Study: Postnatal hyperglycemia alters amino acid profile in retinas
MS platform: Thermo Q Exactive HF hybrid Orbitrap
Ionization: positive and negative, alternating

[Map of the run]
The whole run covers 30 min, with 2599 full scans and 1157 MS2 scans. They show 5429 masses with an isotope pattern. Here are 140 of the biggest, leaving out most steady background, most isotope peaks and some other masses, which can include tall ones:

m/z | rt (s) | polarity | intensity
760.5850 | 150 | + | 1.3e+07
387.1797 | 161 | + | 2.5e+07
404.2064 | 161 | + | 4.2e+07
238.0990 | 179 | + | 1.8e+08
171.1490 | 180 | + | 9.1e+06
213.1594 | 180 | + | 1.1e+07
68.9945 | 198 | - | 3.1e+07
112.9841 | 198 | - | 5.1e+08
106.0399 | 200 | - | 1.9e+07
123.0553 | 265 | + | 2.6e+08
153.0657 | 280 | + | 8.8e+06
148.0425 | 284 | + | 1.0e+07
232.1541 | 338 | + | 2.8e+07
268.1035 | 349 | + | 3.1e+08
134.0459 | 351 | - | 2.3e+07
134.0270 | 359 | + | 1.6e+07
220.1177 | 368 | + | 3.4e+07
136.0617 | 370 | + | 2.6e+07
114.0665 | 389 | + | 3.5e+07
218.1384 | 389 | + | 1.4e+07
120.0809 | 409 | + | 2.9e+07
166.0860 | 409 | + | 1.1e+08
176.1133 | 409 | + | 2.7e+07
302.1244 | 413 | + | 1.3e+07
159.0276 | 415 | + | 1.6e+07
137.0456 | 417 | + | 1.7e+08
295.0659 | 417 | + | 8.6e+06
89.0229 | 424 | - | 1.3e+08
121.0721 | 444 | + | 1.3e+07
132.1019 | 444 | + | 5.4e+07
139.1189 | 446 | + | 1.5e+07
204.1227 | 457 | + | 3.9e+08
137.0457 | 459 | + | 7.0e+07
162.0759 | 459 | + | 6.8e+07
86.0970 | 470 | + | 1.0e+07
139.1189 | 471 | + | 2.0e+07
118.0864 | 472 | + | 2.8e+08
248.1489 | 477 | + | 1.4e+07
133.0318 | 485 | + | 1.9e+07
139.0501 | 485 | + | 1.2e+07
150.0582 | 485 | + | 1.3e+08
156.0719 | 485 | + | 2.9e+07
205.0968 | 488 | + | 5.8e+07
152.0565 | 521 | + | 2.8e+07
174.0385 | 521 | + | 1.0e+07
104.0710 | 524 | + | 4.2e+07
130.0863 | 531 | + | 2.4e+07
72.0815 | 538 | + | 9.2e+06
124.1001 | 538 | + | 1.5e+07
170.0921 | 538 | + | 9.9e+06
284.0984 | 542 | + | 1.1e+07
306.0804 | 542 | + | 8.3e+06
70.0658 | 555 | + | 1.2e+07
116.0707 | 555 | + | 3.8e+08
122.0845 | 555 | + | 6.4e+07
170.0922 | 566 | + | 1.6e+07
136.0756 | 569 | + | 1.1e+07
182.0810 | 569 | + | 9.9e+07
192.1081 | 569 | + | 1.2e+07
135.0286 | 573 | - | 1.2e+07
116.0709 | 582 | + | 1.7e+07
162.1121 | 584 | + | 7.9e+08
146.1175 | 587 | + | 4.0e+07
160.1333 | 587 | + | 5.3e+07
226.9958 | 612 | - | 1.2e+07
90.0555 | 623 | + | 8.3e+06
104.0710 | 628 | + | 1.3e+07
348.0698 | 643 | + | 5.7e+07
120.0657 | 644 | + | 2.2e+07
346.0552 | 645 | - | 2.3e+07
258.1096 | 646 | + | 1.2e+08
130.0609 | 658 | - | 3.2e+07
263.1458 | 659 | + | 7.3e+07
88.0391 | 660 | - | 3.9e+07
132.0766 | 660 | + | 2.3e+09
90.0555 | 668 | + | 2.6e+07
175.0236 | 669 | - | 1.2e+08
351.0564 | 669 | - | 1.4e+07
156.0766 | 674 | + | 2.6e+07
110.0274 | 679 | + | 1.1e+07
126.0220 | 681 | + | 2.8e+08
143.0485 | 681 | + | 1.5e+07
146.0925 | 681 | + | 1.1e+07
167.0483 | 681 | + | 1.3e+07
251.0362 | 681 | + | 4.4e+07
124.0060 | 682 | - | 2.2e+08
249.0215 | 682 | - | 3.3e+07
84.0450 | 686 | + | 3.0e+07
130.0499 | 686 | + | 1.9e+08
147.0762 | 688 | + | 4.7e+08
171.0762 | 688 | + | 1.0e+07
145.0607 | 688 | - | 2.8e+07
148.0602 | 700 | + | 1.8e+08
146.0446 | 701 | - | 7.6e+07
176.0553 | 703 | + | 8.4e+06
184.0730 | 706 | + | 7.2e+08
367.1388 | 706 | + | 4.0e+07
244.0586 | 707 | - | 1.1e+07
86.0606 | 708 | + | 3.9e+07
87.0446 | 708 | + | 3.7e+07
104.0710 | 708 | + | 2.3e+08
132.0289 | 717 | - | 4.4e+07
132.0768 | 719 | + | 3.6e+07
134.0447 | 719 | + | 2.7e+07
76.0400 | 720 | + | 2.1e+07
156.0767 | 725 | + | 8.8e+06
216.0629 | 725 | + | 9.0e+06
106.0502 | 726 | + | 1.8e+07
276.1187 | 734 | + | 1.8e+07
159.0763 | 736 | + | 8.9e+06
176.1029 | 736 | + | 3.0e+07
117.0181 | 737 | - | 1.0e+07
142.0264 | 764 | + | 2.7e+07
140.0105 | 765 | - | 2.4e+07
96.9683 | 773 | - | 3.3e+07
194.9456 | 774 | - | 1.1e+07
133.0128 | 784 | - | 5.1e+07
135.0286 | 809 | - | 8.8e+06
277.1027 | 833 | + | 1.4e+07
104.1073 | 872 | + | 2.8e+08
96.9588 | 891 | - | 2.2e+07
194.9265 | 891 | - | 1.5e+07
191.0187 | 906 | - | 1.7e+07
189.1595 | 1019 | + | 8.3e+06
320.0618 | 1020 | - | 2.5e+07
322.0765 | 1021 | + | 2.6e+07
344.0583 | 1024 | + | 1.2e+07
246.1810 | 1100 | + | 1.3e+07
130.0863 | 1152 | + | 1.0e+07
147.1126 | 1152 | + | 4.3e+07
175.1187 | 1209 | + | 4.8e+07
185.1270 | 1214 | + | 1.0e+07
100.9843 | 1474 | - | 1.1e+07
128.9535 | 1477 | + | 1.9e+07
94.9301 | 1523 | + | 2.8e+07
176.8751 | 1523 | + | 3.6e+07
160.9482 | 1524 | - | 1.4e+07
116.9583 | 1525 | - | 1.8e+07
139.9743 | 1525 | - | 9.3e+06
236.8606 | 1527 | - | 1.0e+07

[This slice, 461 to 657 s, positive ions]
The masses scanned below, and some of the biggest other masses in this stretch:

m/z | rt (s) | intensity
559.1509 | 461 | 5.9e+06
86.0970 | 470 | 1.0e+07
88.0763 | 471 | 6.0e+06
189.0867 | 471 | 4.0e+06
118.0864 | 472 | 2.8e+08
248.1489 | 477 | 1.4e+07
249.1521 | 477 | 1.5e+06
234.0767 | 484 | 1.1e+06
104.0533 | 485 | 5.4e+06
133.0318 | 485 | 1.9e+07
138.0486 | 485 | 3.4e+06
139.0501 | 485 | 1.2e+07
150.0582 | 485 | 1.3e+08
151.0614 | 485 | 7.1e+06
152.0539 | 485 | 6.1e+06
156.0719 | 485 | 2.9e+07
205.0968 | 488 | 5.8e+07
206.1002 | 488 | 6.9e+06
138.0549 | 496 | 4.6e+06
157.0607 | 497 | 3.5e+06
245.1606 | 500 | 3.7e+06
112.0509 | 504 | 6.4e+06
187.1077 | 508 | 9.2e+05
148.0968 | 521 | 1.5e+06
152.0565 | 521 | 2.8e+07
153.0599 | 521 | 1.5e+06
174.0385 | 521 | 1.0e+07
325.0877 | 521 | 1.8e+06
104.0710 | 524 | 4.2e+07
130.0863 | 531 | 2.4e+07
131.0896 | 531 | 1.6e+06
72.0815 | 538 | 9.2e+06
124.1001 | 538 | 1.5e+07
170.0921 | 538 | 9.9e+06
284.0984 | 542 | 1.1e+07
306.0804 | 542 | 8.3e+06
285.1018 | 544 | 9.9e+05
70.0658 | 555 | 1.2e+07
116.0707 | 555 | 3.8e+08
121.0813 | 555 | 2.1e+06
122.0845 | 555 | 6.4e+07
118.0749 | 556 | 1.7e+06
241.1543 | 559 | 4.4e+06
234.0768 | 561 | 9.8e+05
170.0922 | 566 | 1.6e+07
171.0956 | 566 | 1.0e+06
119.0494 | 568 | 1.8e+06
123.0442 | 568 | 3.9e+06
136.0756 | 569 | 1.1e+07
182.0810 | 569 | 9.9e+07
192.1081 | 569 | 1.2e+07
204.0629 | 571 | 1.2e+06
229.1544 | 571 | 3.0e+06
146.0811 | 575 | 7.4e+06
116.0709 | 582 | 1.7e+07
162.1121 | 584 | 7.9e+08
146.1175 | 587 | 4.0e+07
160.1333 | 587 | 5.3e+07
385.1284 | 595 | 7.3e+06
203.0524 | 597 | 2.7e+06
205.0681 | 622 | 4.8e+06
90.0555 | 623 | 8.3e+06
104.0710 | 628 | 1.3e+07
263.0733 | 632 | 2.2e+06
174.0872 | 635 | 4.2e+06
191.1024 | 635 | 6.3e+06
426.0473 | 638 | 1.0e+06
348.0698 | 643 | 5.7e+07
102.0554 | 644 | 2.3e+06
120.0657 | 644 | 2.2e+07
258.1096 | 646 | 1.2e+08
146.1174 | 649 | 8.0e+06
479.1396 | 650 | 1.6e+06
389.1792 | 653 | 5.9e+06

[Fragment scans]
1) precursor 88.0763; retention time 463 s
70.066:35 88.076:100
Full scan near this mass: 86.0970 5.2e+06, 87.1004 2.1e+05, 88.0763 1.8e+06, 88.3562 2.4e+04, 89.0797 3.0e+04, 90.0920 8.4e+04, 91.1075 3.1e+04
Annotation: Composition C4H10NO+; not identified further. Estimated probability 0.92.
Annotated peaks: 70.066 = C4H8N+ (H2O lost); 88.076 = C4H10NO+ (precursor)
Chance of each structure: Diethanolamine, OCCNCCO as [M+H-H2O]+ (0.28); 1,2-dimethylaziridin-2-ol, CN1CC1(C)O as [M+H]+ (0.05); 2-(1-Aziridinyl)ethanol, OCCN1CC1 as [M+H]+ (0.04); other (0.63)

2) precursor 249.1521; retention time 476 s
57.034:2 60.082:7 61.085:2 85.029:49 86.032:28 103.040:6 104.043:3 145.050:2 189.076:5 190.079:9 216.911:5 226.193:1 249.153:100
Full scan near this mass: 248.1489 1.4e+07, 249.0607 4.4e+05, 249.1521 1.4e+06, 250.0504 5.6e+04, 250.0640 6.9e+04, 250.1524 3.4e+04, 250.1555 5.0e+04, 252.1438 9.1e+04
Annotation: Tentatively the lipid CAR 4:0;O (C11H21NO5, [M+H]+). The selected precursor is its M+1 isotope peak. Estimated probability 0.63.

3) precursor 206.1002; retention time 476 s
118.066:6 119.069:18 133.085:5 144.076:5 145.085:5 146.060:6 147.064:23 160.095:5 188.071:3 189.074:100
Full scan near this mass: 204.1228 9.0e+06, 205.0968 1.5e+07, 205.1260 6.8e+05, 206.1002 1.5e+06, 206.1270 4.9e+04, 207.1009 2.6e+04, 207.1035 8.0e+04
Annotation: Probably not a sample metabolite as such: magnesium adduct ion, MgC8H17NO2Na+. Estimated probability 0.74.

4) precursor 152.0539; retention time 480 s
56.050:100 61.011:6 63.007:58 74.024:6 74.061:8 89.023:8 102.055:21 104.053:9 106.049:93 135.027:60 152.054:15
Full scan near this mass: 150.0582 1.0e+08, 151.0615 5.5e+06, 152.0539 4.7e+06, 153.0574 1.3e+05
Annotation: Neutral losses: NH3 to 135.027, CH2O2 to 106.049. By mass alone: 102.055 C4H8NO2+, 89.023 C3H5O3+.

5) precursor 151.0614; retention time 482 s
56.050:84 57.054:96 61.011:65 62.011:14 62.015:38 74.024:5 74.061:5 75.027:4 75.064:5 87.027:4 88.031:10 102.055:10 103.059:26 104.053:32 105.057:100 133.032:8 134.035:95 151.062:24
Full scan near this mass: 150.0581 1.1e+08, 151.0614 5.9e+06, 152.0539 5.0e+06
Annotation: Composition C5H12NO2S+; not identified further. The selected precursor is its M+1 isotope peak.

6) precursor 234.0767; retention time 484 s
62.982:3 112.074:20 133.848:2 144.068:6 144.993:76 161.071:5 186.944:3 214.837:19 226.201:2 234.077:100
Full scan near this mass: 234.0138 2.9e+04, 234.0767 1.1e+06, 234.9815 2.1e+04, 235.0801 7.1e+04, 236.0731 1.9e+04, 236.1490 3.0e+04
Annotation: Tentative composition C7H17NNaO4S+. Estimated probability 0.89. Class: Organic sulfonic acids and derivatives. This scan alone may not settle the call.
Annotated peaks: 112.074 = C4H11NNaO+ (C3H6O3S lost); 144.993 = C3H6NaO3S+ (C4H11NO lost); 234.077 = C7H17NNaO4S+ (precursor)

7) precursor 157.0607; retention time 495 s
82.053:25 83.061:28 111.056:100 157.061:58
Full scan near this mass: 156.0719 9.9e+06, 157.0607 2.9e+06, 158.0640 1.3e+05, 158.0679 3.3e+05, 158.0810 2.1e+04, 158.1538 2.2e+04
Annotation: [M+H]+ of C6H8N2O3, probably O=C(O)C(O)Cc1c[nH]cn1. Estimated probability 0.81. Class: Azoles.
Annotated peaks: 83.061 = C4H7N2+ from *Cc1c[nH]cn1; 111.056 = C5H7N2O+ (CH2O2 lost); 157.061 = C6H9N2O3+ (precursor)
Chance of each structure for C6H8N2O3 [M+H]+: O=C(O)C(O)Cc1c[nH]cn1 (0.81); other (0.19)

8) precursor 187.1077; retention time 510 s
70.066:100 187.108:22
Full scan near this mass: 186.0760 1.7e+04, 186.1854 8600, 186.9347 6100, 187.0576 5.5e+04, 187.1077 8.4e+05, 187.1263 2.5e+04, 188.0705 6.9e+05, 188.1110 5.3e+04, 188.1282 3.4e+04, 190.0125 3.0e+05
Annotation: Likely formula C8H14N2O3 ([M+H]+, ion C8H15N2O3+). Estimated probability 0.77. Class: Carboxylic acids and derivatives.
Annotated peaks: 70.066 = C4H8N+ (C4H7NO3 lost); 187.108 = C8H15N2O3+ (precursor)
Chance of each structure for C8H14N2O3 [M+H]+: Alanyl-proline, CC(N)C(=O)N1CCCC1C(=O)O (0.26); Methyl prolylglycinate, COC(=O)CNC(=O)C1CCCN1 (0.06); other (0.68)

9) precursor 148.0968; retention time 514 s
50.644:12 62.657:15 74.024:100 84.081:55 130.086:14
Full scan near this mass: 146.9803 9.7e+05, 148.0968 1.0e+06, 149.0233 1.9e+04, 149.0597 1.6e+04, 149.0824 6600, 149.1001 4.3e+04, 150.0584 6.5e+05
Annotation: Composition C6H14NO3+; not identified further. Estimated probability 1.00. Class: Carboxylic acids and derivatives.
Annotated peaks: 74.024 = C2H4NO2+ (C4H10O lost); 84.081 = C5H10N+ (CH2O2 + H2O lost); 130.086 = C6H12NO2+ (H2O lost)

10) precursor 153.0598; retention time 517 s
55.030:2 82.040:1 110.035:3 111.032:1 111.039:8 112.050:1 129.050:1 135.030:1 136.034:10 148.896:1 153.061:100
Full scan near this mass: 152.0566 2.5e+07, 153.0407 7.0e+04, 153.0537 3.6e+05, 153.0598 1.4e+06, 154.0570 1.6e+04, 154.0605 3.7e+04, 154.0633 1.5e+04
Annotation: Neutral losses: NH3 to 136.034.

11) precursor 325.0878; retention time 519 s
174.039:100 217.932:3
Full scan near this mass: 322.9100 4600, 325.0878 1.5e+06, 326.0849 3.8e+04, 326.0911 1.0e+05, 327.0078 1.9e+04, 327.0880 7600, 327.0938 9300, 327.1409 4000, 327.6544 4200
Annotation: Tentative composition C10H10N10NaO2+. Another ion of the same compound would help confirm this. Estimated probability 0.90.
Annotated peaks: 174.039 = C5H5N5NaO+ (C5H5N5O lost)

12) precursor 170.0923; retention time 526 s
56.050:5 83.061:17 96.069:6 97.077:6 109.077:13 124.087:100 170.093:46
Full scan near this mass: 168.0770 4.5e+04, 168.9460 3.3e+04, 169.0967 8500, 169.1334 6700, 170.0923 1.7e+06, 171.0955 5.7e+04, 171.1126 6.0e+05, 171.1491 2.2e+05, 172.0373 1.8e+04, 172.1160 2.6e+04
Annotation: [M+H]+ of C7H11N3O2, probably 1-Methyl-L-histidine, Cn1cnc(CC(N)C(=O)O)c1. Estimated probability 0.88. Class: Carboxylic acids and derivatives.
Annotated peaks: 56.050 = C3H6N+ (C4H6N2O2 lost); 83.061 = C4H7N2+ from *c1cn(C)cn1; 97.077 = C5H9N2+ from *Cc1cn(C)cn1; 109.077 = C6H9N2+ (CH3NO2 lost); 124.087 = C6H10N3+ (CH2O2 lost); 170.093 = C7H12N3O2+ (precursor)
Chance of each structure for C7H11N3O2 [M+H]+: 1-Methyl-L-histidine, Cn1cnc(CC(N)C(=O)O)c1 (0.88); other (0.12)

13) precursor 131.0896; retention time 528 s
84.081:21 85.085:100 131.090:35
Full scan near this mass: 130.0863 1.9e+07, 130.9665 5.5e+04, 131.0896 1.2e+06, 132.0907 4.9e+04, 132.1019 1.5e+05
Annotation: Neutral losses: CH2O2 to 85.085.

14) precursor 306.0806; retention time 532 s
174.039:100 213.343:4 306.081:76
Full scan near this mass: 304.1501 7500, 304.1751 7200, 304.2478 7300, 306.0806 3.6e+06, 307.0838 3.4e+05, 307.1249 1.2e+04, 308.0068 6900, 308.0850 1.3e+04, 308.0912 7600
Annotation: Likely formula C10H13N5O5 ([M+Na]+, ion C10H13N5NaO5+). Estimated probability 0.93. Class: Purine nucleosides. Another ion of the same compound would help confirm this.
Annotated peaks: 174.039 = C5H5N5NaO+ (C5H8O4 lost); 306.081 = C10H13N5NaO5+ (precursor)

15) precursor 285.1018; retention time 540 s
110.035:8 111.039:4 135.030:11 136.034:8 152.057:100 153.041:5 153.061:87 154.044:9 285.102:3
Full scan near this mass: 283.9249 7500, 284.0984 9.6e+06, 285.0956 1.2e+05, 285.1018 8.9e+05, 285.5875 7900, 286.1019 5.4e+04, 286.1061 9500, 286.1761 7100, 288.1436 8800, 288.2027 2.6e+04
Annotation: Likely formula C10H13N5O5 ([M+H]+, ion C10H14N5O5+). Estimated probability 0.93. Class: Purine nucleosides. The selected precursor is its M+1 isotope peak.

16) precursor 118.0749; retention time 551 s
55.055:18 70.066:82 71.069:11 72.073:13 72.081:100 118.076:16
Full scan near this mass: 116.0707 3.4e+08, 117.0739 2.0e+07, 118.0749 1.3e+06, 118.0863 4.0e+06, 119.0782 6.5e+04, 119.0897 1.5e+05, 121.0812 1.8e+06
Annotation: By mass alone: 72.081 C4H10N+, 70.066 C4H8N+, 55.055 C4H7+. Possible markers: 70.066 (proline immonium). The spectrum may be mixed.

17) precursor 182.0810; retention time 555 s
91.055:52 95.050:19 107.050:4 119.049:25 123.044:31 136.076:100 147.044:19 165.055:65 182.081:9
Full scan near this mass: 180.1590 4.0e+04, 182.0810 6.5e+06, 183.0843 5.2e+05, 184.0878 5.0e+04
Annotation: Level 2: Tyrosine | C9H11NO3 | [M+H]+ | NC(Cc1ccc(O)cc1)C(=O)O. Belongs to Organic acids and derivatives > Carboxylic acids and derivatives.
Annotated peaks: 91.055 = C7H7+ (C2H5NO3 lost); 95.050 = C6H7O+ (C3H5NO2 lost); 107.050 = C7H7O+ (C2H5NO2 lost); 119.049 = C8H7O+ (CH5NO2 lost); 123.044 = C7H7O2+ (C2H5NO lost); 136.076 = C8H10NO+ (CH2O2 lost); 147.044 = C9H7O2+ (H2O + NH3 lost); 165.055 = C9H9O3+ (NH3 lost); 182.081 = C9H12NO3+ (precursor)

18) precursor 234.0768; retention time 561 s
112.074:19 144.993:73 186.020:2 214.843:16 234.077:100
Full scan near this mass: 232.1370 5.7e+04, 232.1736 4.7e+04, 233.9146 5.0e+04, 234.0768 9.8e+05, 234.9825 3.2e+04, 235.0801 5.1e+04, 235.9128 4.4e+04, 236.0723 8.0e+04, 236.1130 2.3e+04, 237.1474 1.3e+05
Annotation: Likely formula C7H17NO4S ([M+Na]+, ion C7H17NNaO4S+). Estimated probability 0.86. Class: Organic sulfonic acids and derivatives.
Annotated peaks: 112.074 = C4H11NNaO+ (C3H6O3S lost); 144.993 = C3H6NaO3S+ (C4H11NO lost); 234.077 = C7H17NNaO4S+ (precursor)
Chance of each structure for C7H17NO4S [M+Na]+: C[N+](C)(CCO)CCCS(=O)(=O)[O-] (0.32); other (0.68)

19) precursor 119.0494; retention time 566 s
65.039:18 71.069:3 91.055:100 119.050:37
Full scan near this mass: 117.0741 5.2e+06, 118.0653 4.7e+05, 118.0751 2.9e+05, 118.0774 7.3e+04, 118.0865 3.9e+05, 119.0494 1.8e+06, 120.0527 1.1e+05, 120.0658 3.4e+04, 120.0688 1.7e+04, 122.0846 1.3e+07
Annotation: Comes out with scan 17, whose fragments include this mass, so it may be a piece formed before the scan. From this scan alone: Composition C8H7O+; not identified further. Another ion of the same compound would help confirm this. Estimated probability 0.92.
Annotated peaks: 65.039 = C5H5+ (C3H2O lost); 91.055 = C7H7+ (CO lost); 119.050 = C8H7O+ (precursor)

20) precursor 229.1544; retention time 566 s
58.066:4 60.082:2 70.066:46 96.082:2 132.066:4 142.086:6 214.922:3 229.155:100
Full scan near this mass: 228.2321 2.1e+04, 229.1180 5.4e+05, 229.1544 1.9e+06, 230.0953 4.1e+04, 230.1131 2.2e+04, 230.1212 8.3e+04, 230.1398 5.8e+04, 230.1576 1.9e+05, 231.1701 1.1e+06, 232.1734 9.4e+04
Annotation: Composition C11H21N2O3+; not identified further. Estimated probability 0.99. Class: Carboxylic acids and derivatives.
Annotated peaks: 58.066 = C3H8N+ (C8H13NO3 lost); 60.082 = C3H10N+ (C8H11NO3 lost); 70.066 = C4H8N+ (C7H13NO3 lost); 96.082 = C6H10N+ (C5H11NO3 lost); 132.066 = C5H10NO3+ (C6H11N lost); 142.086 = C7H12NO2+ (C4H9NO lost); 229.155 = C11H21N2O3+ (precursor)

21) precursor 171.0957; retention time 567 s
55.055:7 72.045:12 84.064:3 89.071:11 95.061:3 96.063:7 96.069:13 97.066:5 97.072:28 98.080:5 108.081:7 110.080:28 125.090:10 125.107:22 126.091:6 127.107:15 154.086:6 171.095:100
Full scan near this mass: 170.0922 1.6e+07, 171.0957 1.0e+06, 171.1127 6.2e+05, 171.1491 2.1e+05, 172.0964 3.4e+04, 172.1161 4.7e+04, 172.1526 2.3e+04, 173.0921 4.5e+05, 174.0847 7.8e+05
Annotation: Neutral losses: CO2 to 127.107, CH2O2 to 125.090, C2H5NO2 to 96.063. By mass alone: 125.107 C7H13N2+, 108.081 C7H10N+, 95.061 C5H7N2+, 55.055 C4H7+.

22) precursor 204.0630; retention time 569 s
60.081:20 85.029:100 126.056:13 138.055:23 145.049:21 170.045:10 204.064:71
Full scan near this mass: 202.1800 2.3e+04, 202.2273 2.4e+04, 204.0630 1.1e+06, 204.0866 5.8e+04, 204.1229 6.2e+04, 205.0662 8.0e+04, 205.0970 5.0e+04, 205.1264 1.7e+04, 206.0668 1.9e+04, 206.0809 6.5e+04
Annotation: This mass peaks at the same time as that of scan 17, and the two masses fit one molecule, C9H11NO3, as [M+H]+ there and [M+Na]+ here. That would make the ion C9H11NNaO3+.
Annotated peaks: 85.029 = C4H5O2+ (C5H6NNaO lost); 126.056 = C6H8NO2+ (C3H3NaO lost); 138.055 = C7H8NO2+ (C2H3NaO lost); 204.064 = C9H11NNaO3+ (precursor)

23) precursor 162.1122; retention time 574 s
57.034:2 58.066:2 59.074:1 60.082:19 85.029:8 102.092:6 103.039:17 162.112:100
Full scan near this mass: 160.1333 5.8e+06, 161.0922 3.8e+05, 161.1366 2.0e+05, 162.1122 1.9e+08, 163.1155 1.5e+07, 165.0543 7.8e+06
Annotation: Composition C7H16NO3+; not identified further. Estimated probability 1.00. Class: Organonitrogen compounds.
Annotated peaks: 57.034 = C3H5O+ (C4H11NO2 lost); 58.066 = C3H8N+ (C4H8O3 lost); 60.082 = C3H10N+ (C4H6O3 lost); 85.029 = C4H5O2+; 102.092 = C5H12NO+ (C2H4O2 lost); 103.039 = C4H7O3+ (C3H9N lost); 162.112 = C7H16NO3+ (precursor)

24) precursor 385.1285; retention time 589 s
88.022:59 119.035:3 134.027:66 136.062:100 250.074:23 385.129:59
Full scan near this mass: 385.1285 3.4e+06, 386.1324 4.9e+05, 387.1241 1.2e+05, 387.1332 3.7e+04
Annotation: [M+H]+ of S-adenosylhomocysteine (C14H20N6O5S); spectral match. Nc1ncnc2c1ncn2C1OC(CSCCC(N)C(=O)O)C(O)C1O. Class: Nucleosides, nucleotides, and analogues / 5-deoxyribonucleosides.
Annotated peaks: 88.022 = C3H6NS+; 119.035 = C5H3N4+; 134.027 = C4H8NO2S+ from *SCCC(N)C(=O)O; 136.062 = C5H6N5+ protonated adenine; 250.074 = C9H16NO5S+ from *C1OC(CSCCC(N)C(=O)O)C(O)C1O; 385.129 = C14H21N6O5S+ (precursor)

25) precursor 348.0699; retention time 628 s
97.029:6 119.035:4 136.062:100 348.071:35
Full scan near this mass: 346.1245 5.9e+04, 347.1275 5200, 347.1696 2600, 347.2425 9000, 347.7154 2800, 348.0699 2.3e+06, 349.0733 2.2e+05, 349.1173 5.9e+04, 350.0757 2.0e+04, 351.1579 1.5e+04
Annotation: [M+H]+ of C10H14N5O7P, probably adenosine 5'-monophosphate, Nc1ncnc2c1ncn2C1OC(COP(=O)(O)O)C(O)C1O. Estimated probability 0.77. Class: Purine nucleotides.
Annotated peaks: 97.029 = C5H5O2+; 136.062 = C5H6N5+ protonated adenine; 348.071 = C10H15N5O7P+ (precursor)
Chance of each structure for C10H14N5O7P [M+H]+: adenosine 5'-monophosphate, Nc1ncnc2c1ncn2C1OC(COP(=O)(O)O)C(O)C1O (0.77); 2'-Adenylic acid, Nc1ncnc2c1ncn2C1OC(CO)C(O)C1OP(=O)(O)O (0.04); 3'-AMP, Nc1ncnc2c1ncn2C1OC(CO)C(OP(=O)(O)O)C1O (0.03); other (0.16)

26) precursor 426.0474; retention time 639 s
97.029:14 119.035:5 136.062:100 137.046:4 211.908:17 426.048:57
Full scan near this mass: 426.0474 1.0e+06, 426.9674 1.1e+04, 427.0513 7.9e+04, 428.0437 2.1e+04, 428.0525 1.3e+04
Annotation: Likely formula C11H16N5O9PS ([M+H]+, ion C11H17N5O9PS+). Estimated probability 0.71.
Annotated peaks: 97.029 = C5H5O2+; 119.035 = C5H3N4+; 136.062 = C5H6N5+; 137.046 = C5H5N4O+; 426.048 = C11H17N5O9PS+ (precursor)
Chance of each structure for C11H16N5O9PS [M+H]+: Nc1ncnc2c1ncn2C1OC(COP(=O)(O)CS(=O)(=O)O)C(O)C1O (0.10); CS(=O)(=O)OP(=O)(O)OCC1OC(n2cnc3c(N)ncnc32)C(O)C1O (in silico) (0.03); other (0.87)

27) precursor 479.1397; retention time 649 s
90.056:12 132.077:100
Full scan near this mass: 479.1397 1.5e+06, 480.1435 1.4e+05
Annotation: By mass alone: 90.056 C3H8NO2+.

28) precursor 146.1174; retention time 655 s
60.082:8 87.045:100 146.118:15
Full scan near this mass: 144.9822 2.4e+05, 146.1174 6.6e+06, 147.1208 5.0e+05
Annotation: Composition C7H16NO2+; not identified further. Estimated probability 1.00.
Annotated peaks: 60.082 = C3H10N+ (C4H6O2 lost); 87.045 = C4H7O2+ (C3H9N lost); 146.118 = C7H16NO2+ (precursor)
Chance of each structure for C7H16NO2 [M]+: Deoxycarnitine, C[N+](C)(C)CCCC(=O)O (0.41); Acetylcholine, CC(=O)OCC[N+](C)(C)C (0.32); other (0.27)

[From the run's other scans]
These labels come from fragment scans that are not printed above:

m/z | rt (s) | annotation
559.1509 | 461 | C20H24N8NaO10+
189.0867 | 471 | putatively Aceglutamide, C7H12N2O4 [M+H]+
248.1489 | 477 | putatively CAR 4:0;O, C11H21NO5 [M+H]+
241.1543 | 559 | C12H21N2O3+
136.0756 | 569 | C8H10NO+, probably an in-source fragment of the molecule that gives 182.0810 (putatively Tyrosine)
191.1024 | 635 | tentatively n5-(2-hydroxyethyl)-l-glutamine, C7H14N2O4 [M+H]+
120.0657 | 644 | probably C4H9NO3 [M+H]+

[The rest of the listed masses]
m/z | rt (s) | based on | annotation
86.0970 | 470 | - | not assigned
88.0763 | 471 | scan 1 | C4H10NO+
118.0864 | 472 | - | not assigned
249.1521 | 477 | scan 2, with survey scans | probably an isotope peak of 248.1489
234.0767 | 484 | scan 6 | tentatively C7H17NNaO4S+
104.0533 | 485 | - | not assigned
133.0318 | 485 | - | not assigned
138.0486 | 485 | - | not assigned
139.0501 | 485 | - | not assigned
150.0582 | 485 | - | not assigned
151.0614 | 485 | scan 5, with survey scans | probably an isotope peak of 150.0582
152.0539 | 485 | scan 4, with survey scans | probably an isotope peak of 150.0582
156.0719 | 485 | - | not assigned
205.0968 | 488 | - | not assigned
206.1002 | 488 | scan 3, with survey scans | probably an isotope peak of 205.0968
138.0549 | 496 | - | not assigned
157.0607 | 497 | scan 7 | likely O=C(O)C(O)Cc1c[nH]cn1, C6H8N2O3 [M+H]+
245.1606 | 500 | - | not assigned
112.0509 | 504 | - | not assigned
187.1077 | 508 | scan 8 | probably C8H14N2O3 [M+H]+
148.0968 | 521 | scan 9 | C6H14NO3+
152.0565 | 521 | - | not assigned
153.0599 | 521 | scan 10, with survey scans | probably an isotope peak of 152.0565
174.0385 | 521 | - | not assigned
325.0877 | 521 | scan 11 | tentatively C10H10N10NaO2+
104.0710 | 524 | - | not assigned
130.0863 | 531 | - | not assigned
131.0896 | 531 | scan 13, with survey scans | probably an isotope peak of 130.0863
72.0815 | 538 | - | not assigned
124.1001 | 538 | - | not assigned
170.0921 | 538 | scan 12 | likely 1-Methyl-L-histidine, C7H11N3O2 [M+H]+
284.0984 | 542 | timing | probably [M+H]+ of the molecule that gives 306.0804 (C10H13N5O5)
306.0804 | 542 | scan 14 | probably C10H13N5O5 [M+Na]+
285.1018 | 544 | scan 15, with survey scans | probably an isotope peak of 284.0984
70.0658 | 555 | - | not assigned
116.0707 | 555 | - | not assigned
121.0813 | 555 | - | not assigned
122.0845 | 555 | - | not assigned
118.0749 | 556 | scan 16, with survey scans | probably an isotope peak of 116.0707
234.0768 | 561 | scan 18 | probably C7H17NO4S [M+Na]+
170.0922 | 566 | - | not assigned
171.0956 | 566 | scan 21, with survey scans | probably an isotope peak of 170.0922
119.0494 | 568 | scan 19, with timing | C8H7O+, probably an in-source fragment of the molecule that gives 182.0810 (putatively Tyrosine)
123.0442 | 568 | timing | probably an in-source fragment of the molecule that gives 182.0810 (putatively Tyrosine)
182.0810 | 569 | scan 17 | putatively Tyrosine, C9H11NO3 [M+H]+
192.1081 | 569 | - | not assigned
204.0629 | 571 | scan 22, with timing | probably [M+Na]+ of the molecule that gives 182.0810 (putatively Tyrosine)
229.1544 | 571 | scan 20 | C11H21N2O3+
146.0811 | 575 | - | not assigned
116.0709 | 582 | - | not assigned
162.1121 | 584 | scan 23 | C7H16NO3+
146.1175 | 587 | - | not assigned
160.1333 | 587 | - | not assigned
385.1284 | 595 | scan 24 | putatively S-adenosylhomocysteine, C14H20N6O5S [M+H]+
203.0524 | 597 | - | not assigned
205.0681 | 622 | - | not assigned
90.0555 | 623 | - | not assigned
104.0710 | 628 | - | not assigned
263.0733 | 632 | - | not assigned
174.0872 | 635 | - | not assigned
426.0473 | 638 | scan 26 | probably C11H16N5O9PS [M+H]+
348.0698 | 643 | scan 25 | likely adenosine 5'-monophosphate, C10H14N5O7P [M+H]+
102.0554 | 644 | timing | probably [M+H-H2O]+ of the molecule that gives 120.0657 (C4H9NO3)
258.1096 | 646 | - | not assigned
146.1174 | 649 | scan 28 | C7H16NO2+
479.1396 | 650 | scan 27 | not assigned
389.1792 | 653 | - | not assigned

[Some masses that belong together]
- At 542 s, 2 masses probably come from one molecule, C10H13N5O5: 306.0804 [M+Na]+ and 284.0984 [M+H]+.
- At 569 s, 5 masses probably come from one molecule, putatively Tyrosine (C9H11NO3): 182.0810 [M+H]+, 204.0629 [M+Na]+, 119.0494 fragment, 123.0442 fragment and 136.0756 fragment.
- At 644 s, 2 masses probably come from one molecule, C4H9NO3: 120.0657 [M+H]+ and 102.0554 [M+H-H2O]+.